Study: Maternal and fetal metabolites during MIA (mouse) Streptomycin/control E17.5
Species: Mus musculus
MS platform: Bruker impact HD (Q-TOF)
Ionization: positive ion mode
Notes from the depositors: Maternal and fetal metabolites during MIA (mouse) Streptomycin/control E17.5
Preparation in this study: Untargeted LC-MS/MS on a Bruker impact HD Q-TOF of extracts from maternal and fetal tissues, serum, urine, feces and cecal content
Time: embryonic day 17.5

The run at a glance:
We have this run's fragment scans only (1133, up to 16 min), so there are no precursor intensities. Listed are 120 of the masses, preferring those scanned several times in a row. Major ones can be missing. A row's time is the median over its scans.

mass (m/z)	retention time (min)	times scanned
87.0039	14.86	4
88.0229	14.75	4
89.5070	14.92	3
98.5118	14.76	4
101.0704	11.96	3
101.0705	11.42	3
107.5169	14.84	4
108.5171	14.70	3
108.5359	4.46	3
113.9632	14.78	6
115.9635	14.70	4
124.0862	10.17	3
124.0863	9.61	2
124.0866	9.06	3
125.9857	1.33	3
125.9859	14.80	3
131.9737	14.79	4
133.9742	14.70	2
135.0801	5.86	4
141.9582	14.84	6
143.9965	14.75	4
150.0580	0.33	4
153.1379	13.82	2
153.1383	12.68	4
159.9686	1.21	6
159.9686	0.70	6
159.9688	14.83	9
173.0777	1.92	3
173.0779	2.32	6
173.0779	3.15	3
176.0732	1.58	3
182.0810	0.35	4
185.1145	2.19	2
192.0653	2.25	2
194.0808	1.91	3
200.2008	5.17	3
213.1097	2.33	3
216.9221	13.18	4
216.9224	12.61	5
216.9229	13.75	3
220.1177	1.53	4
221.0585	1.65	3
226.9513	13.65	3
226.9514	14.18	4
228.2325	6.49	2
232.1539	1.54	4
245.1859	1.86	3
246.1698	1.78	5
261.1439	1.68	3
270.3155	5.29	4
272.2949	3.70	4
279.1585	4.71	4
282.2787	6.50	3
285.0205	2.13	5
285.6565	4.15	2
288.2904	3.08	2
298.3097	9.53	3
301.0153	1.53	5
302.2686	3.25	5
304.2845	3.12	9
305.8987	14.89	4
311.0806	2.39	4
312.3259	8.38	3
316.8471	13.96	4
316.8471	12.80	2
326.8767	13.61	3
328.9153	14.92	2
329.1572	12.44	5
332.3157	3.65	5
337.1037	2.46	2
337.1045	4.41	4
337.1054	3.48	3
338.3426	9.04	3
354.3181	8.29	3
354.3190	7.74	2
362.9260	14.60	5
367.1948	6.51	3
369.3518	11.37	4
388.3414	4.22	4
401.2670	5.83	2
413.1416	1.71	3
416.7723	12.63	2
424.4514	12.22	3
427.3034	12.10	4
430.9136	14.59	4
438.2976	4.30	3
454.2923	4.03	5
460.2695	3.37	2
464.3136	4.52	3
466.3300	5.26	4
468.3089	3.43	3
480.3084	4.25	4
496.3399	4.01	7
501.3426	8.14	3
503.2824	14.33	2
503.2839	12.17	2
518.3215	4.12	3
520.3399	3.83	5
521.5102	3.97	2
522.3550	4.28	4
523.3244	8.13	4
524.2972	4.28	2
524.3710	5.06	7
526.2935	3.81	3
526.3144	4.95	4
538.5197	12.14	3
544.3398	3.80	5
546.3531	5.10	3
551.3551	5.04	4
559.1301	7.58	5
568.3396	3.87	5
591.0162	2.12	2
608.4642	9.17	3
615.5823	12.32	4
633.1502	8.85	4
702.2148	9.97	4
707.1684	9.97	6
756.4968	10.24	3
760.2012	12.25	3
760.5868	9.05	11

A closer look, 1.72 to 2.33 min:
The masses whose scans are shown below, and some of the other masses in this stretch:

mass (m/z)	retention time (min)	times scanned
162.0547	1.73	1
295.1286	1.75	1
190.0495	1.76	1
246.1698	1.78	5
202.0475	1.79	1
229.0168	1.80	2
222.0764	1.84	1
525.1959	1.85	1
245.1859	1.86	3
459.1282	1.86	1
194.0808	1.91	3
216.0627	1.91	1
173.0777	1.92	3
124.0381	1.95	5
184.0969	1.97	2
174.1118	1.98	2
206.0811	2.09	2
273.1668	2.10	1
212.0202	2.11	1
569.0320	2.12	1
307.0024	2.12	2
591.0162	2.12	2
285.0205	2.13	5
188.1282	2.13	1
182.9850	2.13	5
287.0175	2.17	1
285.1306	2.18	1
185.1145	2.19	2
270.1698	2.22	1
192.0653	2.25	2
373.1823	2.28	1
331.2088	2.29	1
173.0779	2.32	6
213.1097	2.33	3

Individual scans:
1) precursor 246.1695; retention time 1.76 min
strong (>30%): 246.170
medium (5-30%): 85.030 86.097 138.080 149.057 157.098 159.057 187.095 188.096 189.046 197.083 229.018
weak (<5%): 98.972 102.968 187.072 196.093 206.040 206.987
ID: Tentative composition C12H24NO4+. A better scan would help confirm this.

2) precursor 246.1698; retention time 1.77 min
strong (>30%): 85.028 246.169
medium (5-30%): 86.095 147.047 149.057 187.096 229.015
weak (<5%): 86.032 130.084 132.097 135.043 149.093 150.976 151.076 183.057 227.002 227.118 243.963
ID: Ion formula C12H24NO4+; adduct and structure open.
Peak assignments:
85.028 = C4H5O2+
135.043 = C8H7O2+
187.096 = C9H15O4+ loss of C3H9N
246.169 = C12H24NO4+ (precursor)

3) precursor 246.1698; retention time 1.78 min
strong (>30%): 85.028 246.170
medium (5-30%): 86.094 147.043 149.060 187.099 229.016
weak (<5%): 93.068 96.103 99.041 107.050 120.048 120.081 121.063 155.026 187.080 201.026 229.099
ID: Tentative composition C12H24NO4+.

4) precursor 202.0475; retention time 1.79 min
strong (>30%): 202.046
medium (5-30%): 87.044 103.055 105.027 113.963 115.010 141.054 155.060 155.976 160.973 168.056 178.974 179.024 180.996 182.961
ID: Tentative composition C9H9NNaO3+. This ion alone may not settle the call.

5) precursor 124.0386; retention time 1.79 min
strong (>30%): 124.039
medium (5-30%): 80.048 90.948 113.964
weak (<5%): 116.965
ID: Tentative composition C6H6NO2+. A better scan would help confirm this.

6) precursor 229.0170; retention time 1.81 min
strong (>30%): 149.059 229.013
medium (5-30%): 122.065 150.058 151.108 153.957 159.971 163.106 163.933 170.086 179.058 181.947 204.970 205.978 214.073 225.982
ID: Neutral losses: SO3 to 149.059.

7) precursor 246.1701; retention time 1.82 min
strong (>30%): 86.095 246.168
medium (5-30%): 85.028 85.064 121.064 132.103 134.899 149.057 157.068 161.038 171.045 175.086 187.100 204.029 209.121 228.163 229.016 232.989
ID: Tentative composition C12H24NO4+. Likely class: Carboxylic acids and derivatives.
Peak assignments:
85.028 = C4H5O2+
85.064 = C5H9O+
86.095 = C5H12N+
121.064 = C8H9O+
246.168 = C12H24NO4+ (precursor)

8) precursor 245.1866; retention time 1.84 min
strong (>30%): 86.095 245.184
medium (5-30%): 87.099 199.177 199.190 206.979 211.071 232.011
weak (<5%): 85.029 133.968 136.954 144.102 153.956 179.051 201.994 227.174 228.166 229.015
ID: C12H25N2O3+; most likely C12H24N2O3 as [M+H]+. No structure assigned. Likely class: Carboxylic acids and derivatives.
Possible structures for C12H24N2O3 [M+H]+ (probability):
Leucylleucine, CC(C)CC(N)C(=O)NC(CC(C)C)C(=O)O, p=10%
H-Leu-Ile-OH, CCC(C)C(NC(=O)C(N)CC(C)C)C(=O)O, p=7%
H-Ile-Leu-OH, CCC(C)C(N)C(=O)NC(CC(C)C)C(=O)O, p=4%
Isoleucylisoleucine, CCC(C)C(N)C(=O)NC(C(=O)O)C(C)CC, p=4%
other, p=75%
Peak assignments:
85.029 = C4H5O2+
86.095 = C5H12N+
245.184 = C12H25N2O3+ (precursor)

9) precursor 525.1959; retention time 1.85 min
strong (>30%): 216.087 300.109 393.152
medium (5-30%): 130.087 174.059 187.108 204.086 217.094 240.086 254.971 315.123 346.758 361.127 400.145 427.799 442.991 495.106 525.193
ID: C21H29N6O10+; most likely C21H28N6O10 as [M+H]+. No structure assigned.
Possible structures for C21H28N6O10 [M+H]+ (probability):
COC(=O)NC(C(=O)OC)C(O)Cc1c(C)nc2n(C)c3c(ncn3C3OC(CO)C(O)C3O)c(=O)n12, p=39%
COC(=O)NC(CCc1c(CO)nc2n(C)c3c(ncn3C3OC(CO)C(O)C3O)c(=O)n12)C(=O)OC (in silico), p=3%
other, p=58%
Peak assignments:
130.087 = C6H12NO2+
187.108 = C8H15N2O3+
400.145 = C15H22N5O8+
525.193 = C21H29N6O10+ (precursor)

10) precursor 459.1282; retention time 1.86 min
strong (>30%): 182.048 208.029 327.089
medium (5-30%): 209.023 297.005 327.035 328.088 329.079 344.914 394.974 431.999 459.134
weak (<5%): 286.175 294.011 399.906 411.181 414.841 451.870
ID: Tentatively CSc1nc(NC(=O)NC(C(=O)O)C(C)O)c2ncn(C3OC(CO)C(O)C3O)c2n1 (C16H22N6O8S, [M+H]+).
Possible structures for C16H22N6O8S [M+H]+ (probability):
CSc1nc(NC(=O)NC(C(=O)O)C(C)O)c2ncn(C3OC(CO)C(O)C3O)c2n1, p=68%
other, p=32%
Peak assignments:
208.029 = C7H6N5OS+
327.035 = C6H11N6O8S+

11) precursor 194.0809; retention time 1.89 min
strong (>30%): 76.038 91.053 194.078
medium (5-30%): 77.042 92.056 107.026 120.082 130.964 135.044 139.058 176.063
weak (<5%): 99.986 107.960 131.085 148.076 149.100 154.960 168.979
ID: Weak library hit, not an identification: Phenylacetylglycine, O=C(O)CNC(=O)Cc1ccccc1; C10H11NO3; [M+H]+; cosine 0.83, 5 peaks. Tentative formulas, best first: C10H12NO3+ 0.94. The first would be C10H11NO3 as [M+H]+. Under C10H12NO3+: fragment formulas: 135.044 C8H7O2+, 120.082 C8H10N+, 91.053 C7H7+, 76.038 C2H6NO2+.

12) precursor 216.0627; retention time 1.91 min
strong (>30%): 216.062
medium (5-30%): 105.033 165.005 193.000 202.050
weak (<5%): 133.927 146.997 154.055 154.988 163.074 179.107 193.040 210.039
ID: Ion formula C10H11NNaO3+; adduct and structure open. This ion alone may not settle the call.

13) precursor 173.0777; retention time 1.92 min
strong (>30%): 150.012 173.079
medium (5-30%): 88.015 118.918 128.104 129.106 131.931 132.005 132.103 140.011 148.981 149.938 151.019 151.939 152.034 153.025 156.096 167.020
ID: Unassigned.

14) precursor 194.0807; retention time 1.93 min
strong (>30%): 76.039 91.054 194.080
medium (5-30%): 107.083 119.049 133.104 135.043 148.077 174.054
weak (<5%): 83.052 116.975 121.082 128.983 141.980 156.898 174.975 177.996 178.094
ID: Tentative formulas, best first: C10H12NO3+ 0.88. The first would be C10H11NO3 as [M+H]+. Under C10H12NO3+: assigned product ions: 135.043 C8H7O2+, 119.049 C8H7O+, 91.054 C7H7+, 76.039 C2H6NO2+.

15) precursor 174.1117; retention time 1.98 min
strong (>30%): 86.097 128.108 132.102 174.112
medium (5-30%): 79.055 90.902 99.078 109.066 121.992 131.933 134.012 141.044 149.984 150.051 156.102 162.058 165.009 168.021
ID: C8H16NO3+; most likely C8H15NO3 as [M+H]+. No structure assigned. A better scan would help confirm this.
Possible structures for C8H15NO3 [M+H]+ (probability):
N-acetyl-l-leucine, CC(=O)NC(CC(C)C)C(=O)O, p=15%
N-Acetyl-allo-isoleucine, CCC(C)C(NC(C)=O)C(=O)O, p=11%
N-acetyl-d-norleucine, CCCCC(NC(C)=O)C(=O)O, p=3%
other, p=71%
Peak assignments:
79.055 = C6H7+
86.097 = C5H12N+ loss of C3H4O3
109.066 = C7H9O+
128.108 = C7H14NO+ loss of CH2O2
132.102 = C6H14NO2+ loss of C2H2O
156.102 = C8H14NO2+ loss of H2O
174.112 = C8H16NO3+ (precursor)

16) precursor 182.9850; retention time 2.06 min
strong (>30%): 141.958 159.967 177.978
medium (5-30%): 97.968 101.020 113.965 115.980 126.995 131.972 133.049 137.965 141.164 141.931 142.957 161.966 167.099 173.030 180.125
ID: Reads as inorganic or metal-containing ion.

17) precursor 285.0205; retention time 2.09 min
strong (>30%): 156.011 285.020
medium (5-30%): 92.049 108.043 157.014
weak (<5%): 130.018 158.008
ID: Tentatively Sulfachloropyridazine, Nc1ccc(S(=O)(=O)Nc2ccc(Cl)nn2)cc1 (C10H9ClN4O2S, [M+H]+). Likely class: Benzene and substituted derivatives.
Possible structures for C10H9ClN4O2S [M+H]+ (probability):
Sulfachloropyridazine, Nc1ccc(S(=O)(=O)Nc2ccc(Cl)nn2)cc1, p=61%
Sulfaclozine, Nc1ccc(S(=O)(=O)Nc2cncc(Cl)n2)cc1, p=4%
other, p=35%
Peak assignments:
92.049 = C6H6N+
108.043 = C6H6NO+
156.011 = C6H6NO2S+
285.020 = C10H10ClN4O2S+ (precursor)

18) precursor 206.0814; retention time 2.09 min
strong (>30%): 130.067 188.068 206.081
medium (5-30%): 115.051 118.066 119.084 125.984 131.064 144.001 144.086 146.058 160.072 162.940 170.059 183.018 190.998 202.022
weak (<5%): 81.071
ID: Ion formula C11H12NO3+; adduct and structure open.

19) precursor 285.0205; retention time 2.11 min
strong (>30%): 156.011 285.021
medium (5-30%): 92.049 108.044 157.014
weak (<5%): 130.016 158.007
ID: Tentatively Sulfachloropyridazine, Nc1ccc(S(=O)(=O)Nc2ccc(Cl)nn2)cc1 (C10H9ClN4O2S, [M+H]+). Likely class: Benzene and substituted derivatives.
Possible structures for C10H9ClN4O2S [M+H]+ (probability):
Sulfachloropyridazine, Nc1ccc(S(=O)(=O)Nc2ccc(Cl)nn2)cc1, p=61%
Sulfaclozine, Nc1ccc(S(=O)(=O)Nc2cncc(Cl)n2)cc1, p=4%
other, p=35%
Peak assignments:
92.049 = C6H6N+
108.044 = C6H6NO+
156.011 = C6H6NO2S+
285.021 = C10H10ClN4O2S+ (precursor)

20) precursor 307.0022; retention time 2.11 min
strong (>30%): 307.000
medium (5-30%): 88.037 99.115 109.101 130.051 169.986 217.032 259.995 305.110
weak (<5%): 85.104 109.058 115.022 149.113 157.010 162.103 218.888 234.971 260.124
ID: Elutes with scan 17, and together they fit one molecule, C10H9ClN4O2S, as [M+H]+ there and [M+Na]+ here. The ion is then C10H9ClN4NaO2S+.

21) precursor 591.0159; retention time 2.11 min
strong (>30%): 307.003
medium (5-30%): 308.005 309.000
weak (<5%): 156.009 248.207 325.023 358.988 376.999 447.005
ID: Appears at about the same time as scan 17, and the two masses fit one molecule, C10H9ClN4O2S, as [M+H]+ there and [2M+Na]+ here. That would make the ion C20H18Cl2N8NaO4S2+.

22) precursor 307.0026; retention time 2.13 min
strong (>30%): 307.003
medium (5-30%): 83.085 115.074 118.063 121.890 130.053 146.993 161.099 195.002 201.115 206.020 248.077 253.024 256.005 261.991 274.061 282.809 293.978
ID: Elutes with scan 17, and the two masses fit one molecule, C10H9ClN4O2S, as [M+H]+ there and [M+Na]+ here. That would make the ion C10H9ClN4NaO2S+.

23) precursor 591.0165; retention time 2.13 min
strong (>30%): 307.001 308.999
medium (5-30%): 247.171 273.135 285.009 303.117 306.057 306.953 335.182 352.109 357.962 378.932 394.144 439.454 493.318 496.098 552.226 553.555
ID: Comes out with scan 17, and the two masses fit one molecule, C10H9ClN4O2S, as [M+H]+ there and [2M+Na]+ here. The ion is then C20H18Cl2N8NaO4S2+.

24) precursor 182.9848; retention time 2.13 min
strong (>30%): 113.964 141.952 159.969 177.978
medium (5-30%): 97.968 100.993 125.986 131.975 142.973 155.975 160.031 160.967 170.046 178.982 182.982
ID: Reads as inorganic or metal-containing ion. A better scan would help confirm this.

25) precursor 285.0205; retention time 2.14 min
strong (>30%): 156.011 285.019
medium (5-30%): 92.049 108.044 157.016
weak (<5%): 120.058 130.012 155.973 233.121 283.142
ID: Tentatively Sulfachloropyridazine, Nc1ccc(S(=O)(=O)Nc2ccc(Cl)nn2)cc1 (C10H9ClN4O2S, [M+H]+). Likely class: Benzene and substituted derivatives.
Possible structures for C10H9ClN4O2S [M+H]+ (probability):
Sulfachloropyridazine, Nc1ccc(S(=O)(=O)Nc2ccc(Cl)nn2)cc1, p=60%
Sulfaclozine, Nc1ccc(S(=O)(=O)Nc2cncc(Cl)n2)cc1, p=4%
other, p=36%
Peak assignments:
92.049 = C6H6N+
108.044 = C6H6NO+
156.011 = C6H6NO2S+
285.019 = C10H10ClN4O2S+ (precursor)

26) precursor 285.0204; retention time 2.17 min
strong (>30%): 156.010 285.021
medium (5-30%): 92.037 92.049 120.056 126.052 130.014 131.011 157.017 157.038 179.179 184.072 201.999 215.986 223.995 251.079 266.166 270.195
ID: Tentatively Sulfaclozine, Nc1ccc(S(=O)(=O)Nc2cncc(Cl)n2)cc1 (C10H9ClN4O2S, [M+H]+). Likely class: Benzene and substituted derivatives.
Possible structures for C10H9ClN4O2S [M+H]+ (probability):
Sulfaclozine, Nc1ccc(S(=O)(=O)Nc2cncc(Cl)n2)cc1, p=56%
Sulfachloropyridazine, Nc1ccc(S(=O)(=O)Nc2ccc(Cl)nn2)cc1, p=37%
other, p=7%
Peak assignments:
92.049 = C6H6N+
156.010 = C6H6NO2S+
157.038 = C9H5N2O+
285.021 = C10H10ClN4O2S+ (precursor)

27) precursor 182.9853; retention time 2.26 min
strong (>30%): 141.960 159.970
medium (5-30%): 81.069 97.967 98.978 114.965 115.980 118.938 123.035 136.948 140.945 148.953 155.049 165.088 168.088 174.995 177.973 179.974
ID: Reads as inorganic or metal-containing ion. A better scan would help confirm this.

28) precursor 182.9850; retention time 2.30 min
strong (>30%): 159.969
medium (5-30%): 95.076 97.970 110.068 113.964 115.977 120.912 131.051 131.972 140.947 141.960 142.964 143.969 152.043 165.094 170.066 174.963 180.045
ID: Reads as inorganic or metal-containing ion.

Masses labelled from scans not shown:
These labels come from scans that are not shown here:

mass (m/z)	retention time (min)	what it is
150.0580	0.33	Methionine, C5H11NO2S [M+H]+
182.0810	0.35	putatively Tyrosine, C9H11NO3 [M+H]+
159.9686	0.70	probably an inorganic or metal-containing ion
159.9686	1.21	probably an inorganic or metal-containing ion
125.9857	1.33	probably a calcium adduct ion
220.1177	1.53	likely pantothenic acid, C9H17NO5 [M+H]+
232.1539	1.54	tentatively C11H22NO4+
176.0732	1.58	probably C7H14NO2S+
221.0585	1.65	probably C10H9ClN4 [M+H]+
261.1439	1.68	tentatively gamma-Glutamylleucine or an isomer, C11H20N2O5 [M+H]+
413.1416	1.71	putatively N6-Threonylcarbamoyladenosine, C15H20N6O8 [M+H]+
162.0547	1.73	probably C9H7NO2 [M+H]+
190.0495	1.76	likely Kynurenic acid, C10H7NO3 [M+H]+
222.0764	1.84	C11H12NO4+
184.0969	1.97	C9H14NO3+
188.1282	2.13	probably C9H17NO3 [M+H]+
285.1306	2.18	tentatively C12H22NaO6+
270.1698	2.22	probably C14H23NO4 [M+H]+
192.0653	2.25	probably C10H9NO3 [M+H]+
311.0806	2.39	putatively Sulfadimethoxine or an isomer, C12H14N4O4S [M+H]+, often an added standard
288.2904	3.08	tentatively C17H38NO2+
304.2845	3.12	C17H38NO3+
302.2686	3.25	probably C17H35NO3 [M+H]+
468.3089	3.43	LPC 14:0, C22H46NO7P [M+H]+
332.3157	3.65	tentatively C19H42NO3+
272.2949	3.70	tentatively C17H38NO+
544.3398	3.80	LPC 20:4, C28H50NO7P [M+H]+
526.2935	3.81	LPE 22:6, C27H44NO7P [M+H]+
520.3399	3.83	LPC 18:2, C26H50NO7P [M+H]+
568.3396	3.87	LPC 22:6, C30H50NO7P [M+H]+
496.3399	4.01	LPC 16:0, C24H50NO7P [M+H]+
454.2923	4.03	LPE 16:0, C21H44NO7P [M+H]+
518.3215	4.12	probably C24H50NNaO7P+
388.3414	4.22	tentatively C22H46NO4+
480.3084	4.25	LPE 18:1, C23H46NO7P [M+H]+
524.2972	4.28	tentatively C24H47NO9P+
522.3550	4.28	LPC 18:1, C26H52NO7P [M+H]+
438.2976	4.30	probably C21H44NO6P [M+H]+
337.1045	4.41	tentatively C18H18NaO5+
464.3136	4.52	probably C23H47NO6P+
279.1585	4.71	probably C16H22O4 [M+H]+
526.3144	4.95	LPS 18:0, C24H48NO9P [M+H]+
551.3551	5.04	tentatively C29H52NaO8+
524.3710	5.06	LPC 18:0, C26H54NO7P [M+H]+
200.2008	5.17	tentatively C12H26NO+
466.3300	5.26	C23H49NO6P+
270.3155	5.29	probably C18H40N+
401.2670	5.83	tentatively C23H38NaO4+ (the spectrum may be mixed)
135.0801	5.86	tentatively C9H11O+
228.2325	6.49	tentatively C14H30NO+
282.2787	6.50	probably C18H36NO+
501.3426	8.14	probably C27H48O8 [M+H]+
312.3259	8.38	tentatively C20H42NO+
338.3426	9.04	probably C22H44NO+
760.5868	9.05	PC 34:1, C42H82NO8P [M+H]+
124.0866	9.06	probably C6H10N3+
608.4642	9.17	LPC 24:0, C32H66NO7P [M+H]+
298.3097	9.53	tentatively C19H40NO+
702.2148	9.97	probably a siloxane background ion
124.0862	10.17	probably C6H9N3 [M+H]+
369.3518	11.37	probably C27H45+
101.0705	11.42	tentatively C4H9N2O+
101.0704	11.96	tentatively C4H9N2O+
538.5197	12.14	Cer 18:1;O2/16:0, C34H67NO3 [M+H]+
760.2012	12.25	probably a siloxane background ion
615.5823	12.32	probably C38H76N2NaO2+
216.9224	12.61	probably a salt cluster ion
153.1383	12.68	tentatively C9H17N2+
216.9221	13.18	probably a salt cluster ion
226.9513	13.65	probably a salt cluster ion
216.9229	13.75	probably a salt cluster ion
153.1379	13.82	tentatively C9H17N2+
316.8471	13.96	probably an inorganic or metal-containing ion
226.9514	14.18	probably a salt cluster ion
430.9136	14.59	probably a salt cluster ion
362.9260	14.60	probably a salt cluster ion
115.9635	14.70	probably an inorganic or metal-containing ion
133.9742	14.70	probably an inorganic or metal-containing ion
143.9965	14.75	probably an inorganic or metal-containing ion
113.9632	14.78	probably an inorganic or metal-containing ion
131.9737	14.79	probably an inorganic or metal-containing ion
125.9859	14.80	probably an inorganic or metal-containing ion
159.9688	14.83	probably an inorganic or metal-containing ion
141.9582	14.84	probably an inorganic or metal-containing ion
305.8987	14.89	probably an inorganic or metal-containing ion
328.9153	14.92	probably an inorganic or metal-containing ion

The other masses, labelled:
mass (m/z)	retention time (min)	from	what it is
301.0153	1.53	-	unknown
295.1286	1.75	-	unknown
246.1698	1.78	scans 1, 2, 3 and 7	tentatively C12H24NO4+
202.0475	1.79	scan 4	tentatively C9H9NNaO3+
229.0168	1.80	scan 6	unknown
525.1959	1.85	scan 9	probably C21H28N6O10 [M+H]+
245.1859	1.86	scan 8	probably C12H24N2O3 [M+H]+
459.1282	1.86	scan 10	tentatively CSc1nc(NC(=O)NC(C(=O)O)C(C)O)c2ncn(C3OC(CO)C(O)C3O)c2n1, C16H22N6O8S [M+H]+
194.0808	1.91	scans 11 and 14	unknown
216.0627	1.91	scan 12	probably C10H11NNaO3+
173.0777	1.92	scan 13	unknown
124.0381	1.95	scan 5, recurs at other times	tentatively C6H6NO2+ (perhaps background, or a peak's tail)
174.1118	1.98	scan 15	probably C8H15NO3 [M+H]+
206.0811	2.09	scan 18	probably C11H12NO3+
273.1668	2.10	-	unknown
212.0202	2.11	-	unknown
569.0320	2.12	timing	probably [2M+H]+ of the molecule that gives 285.0205 (tentatively Sulfachloropyridazine), often an added standard
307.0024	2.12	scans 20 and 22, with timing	probably [M+Na]+ of the molecule that gives 285.0205 (tentatively Sulfachloropyridazine), often an added standard
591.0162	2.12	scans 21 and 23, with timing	probably [2M+Na]+ of the molecule that gives 285.0205 (tentatively Sulfachloropyridazine), often an added standard
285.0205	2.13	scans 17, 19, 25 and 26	tentatively Sulfachloropyridazine, C10H9ClN4O2S [M+H]+, often an added standard
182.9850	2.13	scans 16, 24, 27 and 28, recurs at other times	probably an inorganic or metal-containing ion (perhaps background, or a peak's tail)
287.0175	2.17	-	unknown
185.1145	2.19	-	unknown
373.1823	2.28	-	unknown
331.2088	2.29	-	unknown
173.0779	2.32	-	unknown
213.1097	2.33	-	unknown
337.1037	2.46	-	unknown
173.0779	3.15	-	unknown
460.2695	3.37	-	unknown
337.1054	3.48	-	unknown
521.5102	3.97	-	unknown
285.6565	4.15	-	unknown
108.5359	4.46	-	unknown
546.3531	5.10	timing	probably [M+Na]+ of the molecule that gives 524.3710 (LPC 18:0)
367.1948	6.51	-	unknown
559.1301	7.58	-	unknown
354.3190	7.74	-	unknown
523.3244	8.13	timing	probably [M+Na]+ of the molecule that gives 501.3426 (C27H48O8)
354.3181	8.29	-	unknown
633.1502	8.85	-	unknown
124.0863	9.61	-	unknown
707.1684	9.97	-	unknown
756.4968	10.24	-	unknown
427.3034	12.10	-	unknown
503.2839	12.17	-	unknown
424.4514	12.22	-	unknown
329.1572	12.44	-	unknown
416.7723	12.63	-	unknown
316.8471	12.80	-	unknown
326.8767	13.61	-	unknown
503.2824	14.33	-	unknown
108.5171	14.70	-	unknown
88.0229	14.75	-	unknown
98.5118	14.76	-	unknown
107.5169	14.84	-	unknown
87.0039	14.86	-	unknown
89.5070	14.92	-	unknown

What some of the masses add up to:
- At 2.13 min, 4 masses probably come from one molecule, tentatively Sulfachloropyridazine (C10H9ClN4O2S), often an added standard: 285.0205 [M+H]+, 307.0024 [M+Na]+, 569.0320 [2M+H]+ and 591.0162 [2M+Na]+.
- At 5.06 min, 2 masses probably come from one molecule, LPC 18:0 (C26H54NO7P): 524.3710 [M+H]+ and 546.3531 [M+Na]+.
- At 8.14 min, 2 masses probably come from one molecule, C27H48O8: 501.3426 [M+H]+ and 523.3244 [M+Na]+.